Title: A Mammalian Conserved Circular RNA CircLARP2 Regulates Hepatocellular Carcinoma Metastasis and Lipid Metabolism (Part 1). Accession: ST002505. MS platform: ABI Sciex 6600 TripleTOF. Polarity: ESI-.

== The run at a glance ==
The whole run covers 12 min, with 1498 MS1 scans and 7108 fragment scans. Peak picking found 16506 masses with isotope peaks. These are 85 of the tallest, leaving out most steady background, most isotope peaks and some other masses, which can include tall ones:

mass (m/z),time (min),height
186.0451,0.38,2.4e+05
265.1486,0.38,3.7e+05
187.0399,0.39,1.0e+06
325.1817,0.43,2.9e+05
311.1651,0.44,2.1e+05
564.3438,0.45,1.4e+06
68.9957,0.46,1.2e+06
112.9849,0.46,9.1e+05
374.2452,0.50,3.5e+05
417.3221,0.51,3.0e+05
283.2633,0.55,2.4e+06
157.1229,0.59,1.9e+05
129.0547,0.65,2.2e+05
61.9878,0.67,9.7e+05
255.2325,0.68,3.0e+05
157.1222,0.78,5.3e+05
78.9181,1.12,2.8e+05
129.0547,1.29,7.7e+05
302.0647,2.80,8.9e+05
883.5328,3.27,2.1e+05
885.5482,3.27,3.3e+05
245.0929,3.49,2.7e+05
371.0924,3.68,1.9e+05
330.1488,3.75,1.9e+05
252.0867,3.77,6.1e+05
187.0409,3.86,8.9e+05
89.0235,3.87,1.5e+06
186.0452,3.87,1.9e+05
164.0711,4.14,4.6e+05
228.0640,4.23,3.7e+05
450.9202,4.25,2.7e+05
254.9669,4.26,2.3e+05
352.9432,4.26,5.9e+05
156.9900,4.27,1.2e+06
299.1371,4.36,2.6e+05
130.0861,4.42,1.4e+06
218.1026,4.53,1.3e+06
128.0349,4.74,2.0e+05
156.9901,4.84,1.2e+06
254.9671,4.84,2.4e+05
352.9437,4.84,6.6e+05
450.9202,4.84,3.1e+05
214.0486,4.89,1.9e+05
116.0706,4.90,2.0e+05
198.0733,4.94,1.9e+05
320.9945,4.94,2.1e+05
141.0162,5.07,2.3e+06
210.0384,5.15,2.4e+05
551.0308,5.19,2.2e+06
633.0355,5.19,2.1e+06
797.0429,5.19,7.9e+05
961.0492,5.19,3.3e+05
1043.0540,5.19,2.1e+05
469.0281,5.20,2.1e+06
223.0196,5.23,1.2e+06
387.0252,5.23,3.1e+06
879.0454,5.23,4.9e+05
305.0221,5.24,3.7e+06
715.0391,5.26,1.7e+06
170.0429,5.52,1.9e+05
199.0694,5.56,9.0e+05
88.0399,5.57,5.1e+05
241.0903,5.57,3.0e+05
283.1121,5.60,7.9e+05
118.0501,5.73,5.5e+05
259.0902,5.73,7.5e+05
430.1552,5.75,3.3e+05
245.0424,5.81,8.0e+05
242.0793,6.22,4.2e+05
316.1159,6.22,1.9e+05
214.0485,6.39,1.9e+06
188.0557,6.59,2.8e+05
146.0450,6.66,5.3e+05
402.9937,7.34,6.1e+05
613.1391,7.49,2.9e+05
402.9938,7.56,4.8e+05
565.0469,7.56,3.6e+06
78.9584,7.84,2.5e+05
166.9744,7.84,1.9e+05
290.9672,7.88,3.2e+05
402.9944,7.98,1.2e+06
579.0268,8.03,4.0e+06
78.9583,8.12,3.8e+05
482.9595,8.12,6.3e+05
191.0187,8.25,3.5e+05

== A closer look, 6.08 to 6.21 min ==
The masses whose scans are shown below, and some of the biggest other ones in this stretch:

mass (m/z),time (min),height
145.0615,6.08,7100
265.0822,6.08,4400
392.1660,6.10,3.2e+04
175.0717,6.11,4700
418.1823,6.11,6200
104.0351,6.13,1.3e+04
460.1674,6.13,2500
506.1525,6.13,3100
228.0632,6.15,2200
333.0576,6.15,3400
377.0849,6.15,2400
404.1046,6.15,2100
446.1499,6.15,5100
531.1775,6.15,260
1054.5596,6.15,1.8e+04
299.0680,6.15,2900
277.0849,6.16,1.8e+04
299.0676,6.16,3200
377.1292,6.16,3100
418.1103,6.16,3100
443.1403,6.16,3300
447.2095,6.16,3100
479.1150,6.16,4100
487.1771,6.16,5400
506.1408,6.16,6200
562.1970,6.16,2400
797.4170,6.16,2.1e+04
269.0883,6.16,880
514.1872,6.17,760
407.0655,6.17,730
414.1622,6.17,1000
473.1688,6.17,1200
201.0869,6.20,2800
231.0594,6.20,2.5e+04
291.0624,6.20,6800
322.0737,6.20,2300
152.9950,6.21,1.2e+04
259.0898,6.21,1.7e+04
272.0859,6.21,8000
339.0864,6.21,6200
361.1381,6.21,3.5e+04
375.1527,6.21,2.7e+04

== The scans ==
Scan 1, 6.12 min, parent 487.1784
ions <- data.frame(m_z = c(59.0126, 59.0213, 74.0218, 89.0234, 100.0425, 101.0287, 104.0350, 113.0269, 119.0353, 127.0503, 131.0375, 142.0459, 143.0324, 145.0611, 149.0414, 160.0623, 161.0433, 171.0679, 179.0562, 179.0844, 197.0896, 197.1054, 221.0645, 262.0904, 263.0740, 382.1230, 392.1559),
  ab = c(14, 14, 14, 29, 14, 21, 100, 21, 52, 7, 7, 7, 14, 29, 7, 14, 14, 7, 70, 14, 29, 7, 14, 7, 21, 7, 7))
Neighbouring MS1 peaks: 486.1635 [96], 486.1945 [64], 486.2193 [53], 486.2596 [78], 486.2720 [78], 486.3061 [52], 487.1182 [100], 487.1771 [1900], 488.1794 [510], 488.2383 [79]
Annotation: By mass alone: 145.0611 C5H9N2O3-, 104.0350 C3H6NO3-, 89.0234 C3H5O3-, 59.0126 C2H3O2-.

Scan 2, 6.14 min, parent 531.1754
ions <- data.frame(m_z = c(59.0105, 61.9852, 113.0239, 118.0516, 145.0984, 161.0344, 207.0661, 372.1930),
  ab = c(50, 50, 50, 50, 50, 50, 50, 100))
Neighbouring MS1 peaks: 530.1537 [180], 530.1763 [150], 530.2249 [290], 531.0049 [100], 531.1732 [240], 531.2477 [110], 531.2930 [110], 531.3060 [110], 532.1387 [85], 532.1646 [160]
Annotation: Tentative composition C24H27N4O10-. Another ion of the same compound would help confirm this. The spectrum may be mixed.
Annotated peaks: 113.0239 C5H5O3-; 118.0516 C4H8NO3-; 145.0984 C6H13N2O2-; 161.0344 C8H5N2O2-

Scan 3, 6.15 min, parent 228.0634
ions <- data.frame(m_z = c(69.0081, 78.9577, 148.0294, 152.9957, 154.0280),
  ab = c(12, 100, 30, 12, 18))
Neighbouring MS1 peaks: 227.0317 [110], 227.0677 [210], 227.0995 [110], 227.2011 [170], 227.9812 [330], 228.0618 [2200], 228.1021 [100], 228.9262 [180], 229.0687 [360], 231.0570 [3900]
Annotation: Formula candidates: C6H15NO6P- 0.52. Under C6H15NO6P-: fragments: 154.0280 C3H9NO4P-, 152.9957 C3H6O5P-, 78.9577 O3P-.

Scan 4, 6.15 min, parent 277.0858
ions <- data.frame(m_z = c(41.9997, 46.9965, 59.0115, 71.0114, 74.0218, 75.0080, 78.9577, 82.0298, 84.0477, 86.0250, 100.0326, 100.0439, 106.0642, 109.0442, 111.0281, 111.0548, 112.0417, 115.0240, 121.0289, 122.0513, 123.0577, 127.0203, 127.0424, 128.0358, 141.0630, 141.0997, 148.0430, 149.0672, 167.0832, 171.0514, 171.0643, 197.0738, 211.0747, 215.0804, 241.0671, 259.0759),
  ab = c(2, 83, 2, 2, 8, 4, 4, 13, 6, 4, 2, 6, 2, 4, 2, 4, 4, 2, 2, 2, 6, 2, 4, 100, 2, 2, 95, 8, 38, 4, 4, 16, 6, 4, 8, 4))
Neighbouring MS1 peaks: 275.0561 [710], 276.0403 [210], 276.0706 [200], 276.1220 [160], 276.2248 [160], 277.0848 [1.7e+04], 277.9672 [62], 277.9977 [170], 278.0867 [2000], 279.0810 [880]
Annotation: Formula C10H18N2O5S, ion [M-H]-. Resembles gamma-Glutamylmethionine (CSCCC(N=C(O)CCC(N)C(=O)O)C(=O)O) but not peak for peak; possibly an isomer. Belongs to Carboxylic acids and derivatives.
Annotated peaks: 82.0298 C4H4NO-; 112.0417 C5H6NO2-; 128.0358 C5H6NO3-; 148.0430 C5H10NO2S-; 167.0832 C8H11N2O2-; 197.0738 C9H13N2OS- (loss of CH4O4); 211.0747 C6H15N2O4S- (loss of C4H2O); 241.0671 C10H13N2O3S- (loss of 2 H2O); 259.0759 C10H15N2O4S- (loss of H2O)

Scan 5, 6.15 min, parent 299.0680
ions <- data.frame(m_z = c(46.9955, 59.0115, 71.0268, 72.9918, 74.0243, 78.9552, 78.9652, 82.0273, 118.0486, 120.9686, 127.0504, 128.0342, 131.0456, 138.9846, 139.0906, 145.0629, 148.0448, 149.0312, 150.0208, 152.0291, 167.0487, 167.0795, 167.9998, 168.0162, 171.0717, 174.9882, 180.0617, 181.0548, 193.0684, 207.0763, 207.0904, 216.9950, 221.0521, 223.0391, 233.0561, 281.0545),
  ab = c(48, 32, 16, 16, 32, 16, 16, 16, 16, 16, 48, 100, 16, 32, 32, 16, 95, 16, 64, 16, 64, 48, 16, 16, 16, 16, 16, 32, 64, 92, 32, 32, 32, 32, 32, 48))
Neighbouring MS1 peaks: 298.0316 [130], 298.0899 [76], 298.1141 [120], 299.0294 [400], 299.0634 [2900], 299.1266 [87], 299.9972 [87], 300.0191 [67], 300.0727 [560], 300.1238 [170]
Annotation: Tentatively gamma-Glutamylmethionine, CSCCC(NC(=O)CCC(N)C(=O)O)C(=O)O or a related isomer (C10H18N2O5S, [M+Na-2H]-). Class: Carboxylic acids and derivatives. Another ion of the same compound would help confirm this.
Annotated peaks: 46.9955 CH3S-; 74.0243 C2H4NO2-; 82.0273 C2H5NNaO-; 127.0504 C5H7N2O2-; 131.0456 C4H7N2O3-; 148.0448 C5H10NO2S-; 150.0208 C7H4NO3-; 167.0487 C4H11N2O3S-; 167.0795 C6H12N2NaO2-; 181.0548 C6H13O4S-; 193.0684 C9H14NaOS-

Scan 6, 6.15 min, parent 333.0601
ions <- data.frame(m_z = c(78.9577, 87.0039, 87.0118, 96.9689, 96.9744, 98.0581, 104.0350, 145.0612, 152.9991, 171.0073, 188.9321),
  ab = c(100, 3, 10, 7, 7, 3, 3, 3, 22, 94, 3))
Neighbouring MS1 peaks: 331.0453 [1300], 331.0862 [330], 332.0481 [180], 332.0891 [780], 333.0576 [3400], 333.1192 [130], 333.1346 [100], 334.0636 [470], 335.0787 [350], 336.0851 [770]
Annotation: C9H18O11P-; most likely C9H19O11P as [M-H]-. No structure assigned.
Annotated peaks: 78.9577 O3P-; 96.9689 H2O4P-; 171.0073 C3H8O6P-
Candidates for C9H19O11P [M-H]-, with the chance of each: Glycerylphosphoinositol, O=P(O)(OCC(O)CO)OC1C(O)C(O)C(O)C(O)C1O 10%; O=P(O)(OCC(O)CO)OC1OC(CO)C(O)C(O)C1O 3%; something else 87%

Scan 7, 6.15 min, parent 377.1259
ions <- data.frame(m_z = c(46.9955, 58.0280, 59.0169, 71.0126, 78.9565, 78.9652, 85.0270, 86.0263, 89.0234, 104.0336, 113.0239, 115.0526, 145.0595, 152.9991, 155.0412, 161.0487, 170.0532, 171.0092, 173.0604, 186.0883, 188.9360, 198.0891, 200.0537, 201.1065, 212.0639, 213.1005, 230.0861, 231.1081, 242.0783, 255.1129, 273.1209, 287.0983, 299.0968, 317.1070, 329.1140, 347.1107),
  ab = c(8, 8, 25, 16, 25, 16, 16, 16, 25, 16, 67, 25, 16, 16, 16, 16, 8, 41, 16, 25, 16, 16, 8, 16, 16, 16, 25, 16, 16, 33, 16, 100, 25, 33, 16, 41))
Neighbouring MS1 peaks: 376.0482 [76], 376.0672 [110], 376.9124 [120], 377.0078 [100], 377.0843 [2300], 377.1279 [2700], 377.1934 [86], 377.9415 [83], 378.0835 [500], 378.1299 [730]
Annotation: By mass alone: 89.0234 C3H5O3-, 71.0126 C3H3O2-. The spectrum may be mixed.

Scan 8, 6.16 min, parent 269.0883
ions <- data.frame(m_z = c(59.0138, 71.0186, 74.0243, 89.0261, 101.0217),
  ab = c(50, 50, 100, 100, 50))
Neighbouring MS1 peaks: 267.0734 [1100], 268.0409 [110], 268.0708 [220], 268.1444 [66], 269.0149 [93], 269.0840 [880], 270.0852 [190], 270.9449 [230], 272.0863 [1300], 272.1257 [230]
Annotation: Ion formula C9H17O9-; adduct and structure open. This scan alone may not settle the call. Some main peaks are unassigned, so the spectrum may be mixed.

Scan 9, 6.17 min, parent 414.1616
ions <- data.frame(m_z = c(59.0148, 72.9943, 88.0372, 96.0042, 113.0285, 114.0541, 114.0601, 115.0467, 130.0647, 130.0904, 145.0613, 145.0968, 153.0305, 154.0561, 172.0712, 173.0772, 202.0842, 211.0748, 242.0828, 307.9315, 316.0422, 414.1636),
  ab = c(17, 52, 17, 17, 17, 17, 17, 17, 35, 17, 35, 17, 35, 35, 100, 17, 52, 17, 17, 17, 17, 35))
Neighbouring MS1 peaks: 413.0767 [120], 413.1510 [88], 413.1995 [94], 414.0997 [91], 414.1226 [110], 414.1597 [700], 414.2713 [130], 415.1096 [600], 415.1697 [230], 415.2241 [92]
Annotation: By mass alone: 172.0712 C6H10N3O3-, 145.0968 C6H13N2O2-, 72.9943 C2HO3-, 59.0148 C2H3O2-.

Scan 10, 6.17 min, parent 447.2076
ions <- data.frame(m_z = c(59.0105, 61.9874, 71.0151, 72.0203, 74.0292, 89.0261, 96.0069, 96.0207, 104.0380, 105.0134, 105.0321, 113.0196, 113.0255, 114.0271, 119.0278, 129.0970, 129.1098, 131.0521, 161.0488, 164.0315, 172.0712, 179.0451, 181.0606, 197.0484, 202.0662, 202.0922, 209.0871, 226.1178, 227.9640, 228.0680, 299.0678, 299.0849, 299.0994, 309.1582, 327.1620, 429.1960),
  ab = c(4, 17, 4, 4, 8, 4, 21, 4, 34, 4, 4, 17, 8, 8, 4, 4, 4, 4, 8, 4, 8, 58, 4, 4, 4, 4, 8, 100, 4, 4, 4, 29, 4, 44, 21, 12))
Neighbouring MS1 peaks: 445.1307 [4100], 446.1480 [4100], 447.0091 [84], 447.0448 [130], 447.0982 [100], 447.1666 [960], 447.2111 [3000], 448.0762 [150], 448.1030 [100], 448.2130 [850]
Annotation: Mass differences fit H2O to 429.1960. By mass alone: 172.0712 C6H10N3O3-, 113.0255 C5H5O3-.

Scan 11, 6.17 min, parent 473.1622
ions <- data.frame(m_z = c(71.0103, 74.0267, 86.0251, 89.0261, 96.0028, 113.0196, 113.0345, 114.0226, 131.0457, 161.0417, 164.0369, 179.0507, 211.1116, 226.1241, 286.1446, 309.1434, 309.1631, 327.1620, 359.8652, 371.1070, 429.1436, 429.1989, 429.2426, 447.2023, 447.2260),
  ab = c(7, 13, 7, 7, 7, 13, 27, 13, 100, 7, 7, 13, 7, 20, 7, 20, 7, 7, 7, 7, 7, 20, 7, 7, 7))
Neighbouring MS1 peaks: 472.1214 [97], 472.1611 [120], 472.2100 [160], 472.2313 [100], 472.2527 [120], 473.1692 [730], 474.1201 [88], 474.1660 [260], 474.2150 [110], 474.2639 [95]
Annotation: By mass alone: 113.0345 C4H5N2O2-, 86.0251 C3H4NO2-.

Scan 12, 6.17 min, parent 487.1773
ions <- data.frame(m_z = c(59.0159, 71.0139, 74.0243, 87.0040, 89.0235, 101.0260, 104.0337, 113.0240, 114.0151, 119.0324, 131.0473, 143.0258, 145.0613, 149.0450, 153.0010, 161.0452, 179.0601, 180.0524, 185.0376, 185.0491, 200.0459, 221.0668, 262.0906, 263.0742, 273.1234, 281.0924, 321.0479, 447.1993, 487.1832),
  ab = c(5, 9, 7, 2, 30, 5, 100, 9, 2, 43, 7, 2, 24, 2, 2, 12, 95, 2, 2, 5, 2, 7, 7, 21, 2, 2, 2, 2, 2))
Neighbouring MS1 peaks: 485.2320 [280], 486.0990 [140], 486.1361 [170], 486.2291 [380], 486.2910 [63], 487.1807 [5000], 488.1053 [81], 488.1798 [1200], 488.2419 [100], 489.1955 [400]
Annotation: By mass alone: 89.0235 C3H5O3-, 74.0243 C2H4NO2-, 71.0139 C3H3O2-.

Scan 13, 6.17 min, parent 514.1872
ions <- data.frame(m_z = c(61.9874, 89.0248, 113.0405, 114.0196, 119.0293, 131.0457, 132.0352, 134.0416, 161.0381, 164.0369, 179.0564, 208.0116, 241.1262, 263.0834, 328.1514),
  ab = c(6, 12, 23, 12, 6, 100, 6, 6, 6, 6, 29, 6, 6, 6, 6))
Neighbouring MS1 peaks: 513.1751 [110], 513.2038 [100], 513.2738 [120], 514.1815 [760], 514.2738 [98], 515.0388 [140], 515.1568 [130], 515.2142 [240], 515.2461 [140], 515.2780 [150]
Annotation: By mass alone: 114.0196 C4H4NO3-, 113.0405 C9H5-, 89.0248 C3H5O3-.

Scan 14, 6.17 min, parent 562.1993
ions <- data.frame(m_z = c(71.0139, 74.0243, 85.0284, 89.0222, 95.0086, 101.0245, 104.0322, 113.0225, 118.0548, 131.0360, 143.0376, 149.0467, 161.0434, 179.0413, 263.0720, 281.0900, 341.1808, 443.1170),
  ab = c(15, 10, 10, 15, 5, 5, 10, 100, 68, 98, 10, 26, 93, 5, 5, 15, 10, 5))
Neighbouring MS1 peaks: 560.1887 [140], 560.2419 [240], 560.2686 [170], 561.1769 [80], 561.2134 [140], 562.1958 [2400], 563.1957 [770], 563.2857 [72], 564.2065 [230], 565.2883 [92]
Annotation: Formula candidates: C28H31F3N3O4S- 0.50. If right, neutral C28H32F3N3O4S, [M-H]-. Under C28H31F3N3O4S-: fragment formulas: 131.0360 C5H7O4-, 113.0225 C3H4F3O-, 104.0322 C4H4F2N-, 101.0245 C4H5O3-, 89.0222 C4H3F2-, 74.0243 C2H4NO2-, 71.0139 C3H3O2-.

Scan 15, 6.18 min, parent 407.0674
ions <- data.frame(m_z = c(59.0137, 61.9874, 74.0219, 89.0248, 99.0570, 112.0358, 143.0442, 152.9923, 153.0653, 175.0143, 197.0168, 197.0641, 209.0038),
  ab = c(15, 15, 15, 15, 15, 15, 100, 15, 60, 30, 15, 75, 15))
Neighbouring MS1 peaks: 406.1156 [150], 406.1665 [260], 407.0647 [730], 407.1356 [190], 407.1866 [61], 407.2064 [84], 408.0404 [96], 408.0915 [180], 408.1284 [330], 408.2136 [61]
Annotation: By mass alone: 99.0570 C4H7N2O-, 89.0248 C3H5O3-, 59.0137 C2H3O2-.

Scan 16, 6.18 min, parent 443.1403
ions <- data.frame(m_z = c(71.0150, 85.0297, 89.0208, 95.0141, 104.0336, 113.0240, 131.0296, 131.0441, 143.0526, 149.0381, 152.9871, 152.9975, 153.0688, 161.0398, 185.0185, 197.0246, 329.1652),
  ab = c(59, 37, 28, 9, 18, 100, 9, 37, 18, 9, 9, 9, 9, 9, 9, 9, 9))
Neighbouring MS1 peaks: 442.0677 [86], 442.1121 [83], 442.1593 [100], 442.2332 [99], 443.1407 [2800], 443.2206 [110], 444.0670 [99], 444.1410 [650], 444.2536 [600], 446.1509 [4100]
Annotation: Ion formula C16H27O14-; adduct and structure open. Class: Organooxygen compounds.
Annotated peaks: 71.0150 C3H3O2-; 85.0297 C4H5O2-; 95.0141 C5H3O2-; 113.0240 C5H5O3-

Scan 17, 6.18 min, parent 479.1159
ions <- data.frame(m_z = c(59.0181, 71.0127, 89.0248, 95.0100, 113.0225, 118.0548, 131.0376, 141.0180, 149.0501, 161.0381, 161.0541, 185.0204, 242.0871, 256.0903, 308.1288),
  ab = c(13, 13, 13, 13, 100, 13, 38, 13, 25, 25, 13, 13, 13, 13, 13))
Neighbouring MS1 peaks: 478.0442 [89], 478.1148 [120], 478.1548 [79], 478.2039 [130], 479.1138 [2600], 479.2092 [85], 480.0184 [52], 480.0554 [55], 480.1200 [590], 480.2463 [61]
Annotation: Ion formula C16H28ClO14-; adduct and structure open. Another ion of the same compound would help confirm this. Some main peaks are unassigned, so the spectrum may be mixed.

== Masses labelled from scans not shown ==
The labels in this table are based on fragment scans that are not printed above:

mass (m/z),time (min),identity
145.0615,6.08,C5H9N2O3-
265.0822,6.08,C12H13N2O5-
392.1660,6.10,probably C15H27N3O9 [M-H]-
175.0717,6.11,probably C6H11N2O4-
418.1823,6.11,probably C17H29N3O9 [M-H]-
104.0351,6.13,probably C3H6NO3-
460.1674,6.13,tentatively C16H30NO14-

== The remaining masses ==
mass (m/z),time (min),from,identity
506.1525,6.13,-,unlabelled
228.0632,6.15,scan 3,unlabelled
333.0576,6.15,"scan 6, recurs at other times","probably C9H19O11P [M-H]- (perhaps background, or a peak's tail)"
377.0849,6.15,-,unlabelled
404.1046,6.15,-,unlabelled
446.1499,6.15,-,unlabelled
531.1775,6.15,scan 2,tentatively C24H27N4O10- (the spectrum may be mixed)
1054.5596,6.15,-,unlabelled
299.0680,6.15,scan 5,"tentatively gamma-Glutamylmethionine or an isomer, C10H18N2O5S [M+Na-2H]-"
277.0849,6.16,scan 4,"tentatively gamma-Glutamylmethionine or an isomer, C10H18N2O5S [M-H]-"
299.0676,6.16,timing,probably [M+Na-2H]- of the molecule that gives 277.0849 (tentatively gamma-Glutamylmethionine or an isomer)
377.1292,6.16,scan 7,unlabelled
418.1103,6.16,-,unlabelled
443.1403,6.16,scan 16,C16H27O14-
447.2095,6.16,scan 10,unlabelled
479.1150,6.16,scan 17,probably C16H28ClO14- (the spectrum may be mixed)
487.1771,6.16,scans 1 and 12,unlabelled
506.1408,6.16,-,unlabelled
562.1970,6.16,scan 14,unlabelled
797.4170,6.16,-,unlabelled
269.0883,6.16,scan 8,probably C9H17O9- (the spectrum may be mixed)
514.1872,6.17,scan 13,unlabelled
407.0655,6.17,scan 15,unlabelled
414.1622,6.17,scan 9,unlabelled
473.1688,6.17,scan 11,unlabelled
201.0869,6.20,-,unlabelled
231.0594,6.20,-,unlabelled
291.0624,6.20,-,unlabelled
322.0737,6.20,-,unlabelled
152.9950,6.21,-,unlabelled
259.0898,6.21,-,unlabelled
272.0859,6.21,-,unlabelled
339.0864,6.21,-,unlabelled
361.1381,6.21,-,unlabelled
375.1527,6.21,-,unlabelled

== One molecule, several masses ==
- At 6.16 min, 2 masses probably come from one molecule, tentatively gamma-Glutamylmethionine or an isomer (C10H18N2O5S): 277.0849 [M-H]- and 299.0676 [M+Na-2H]-.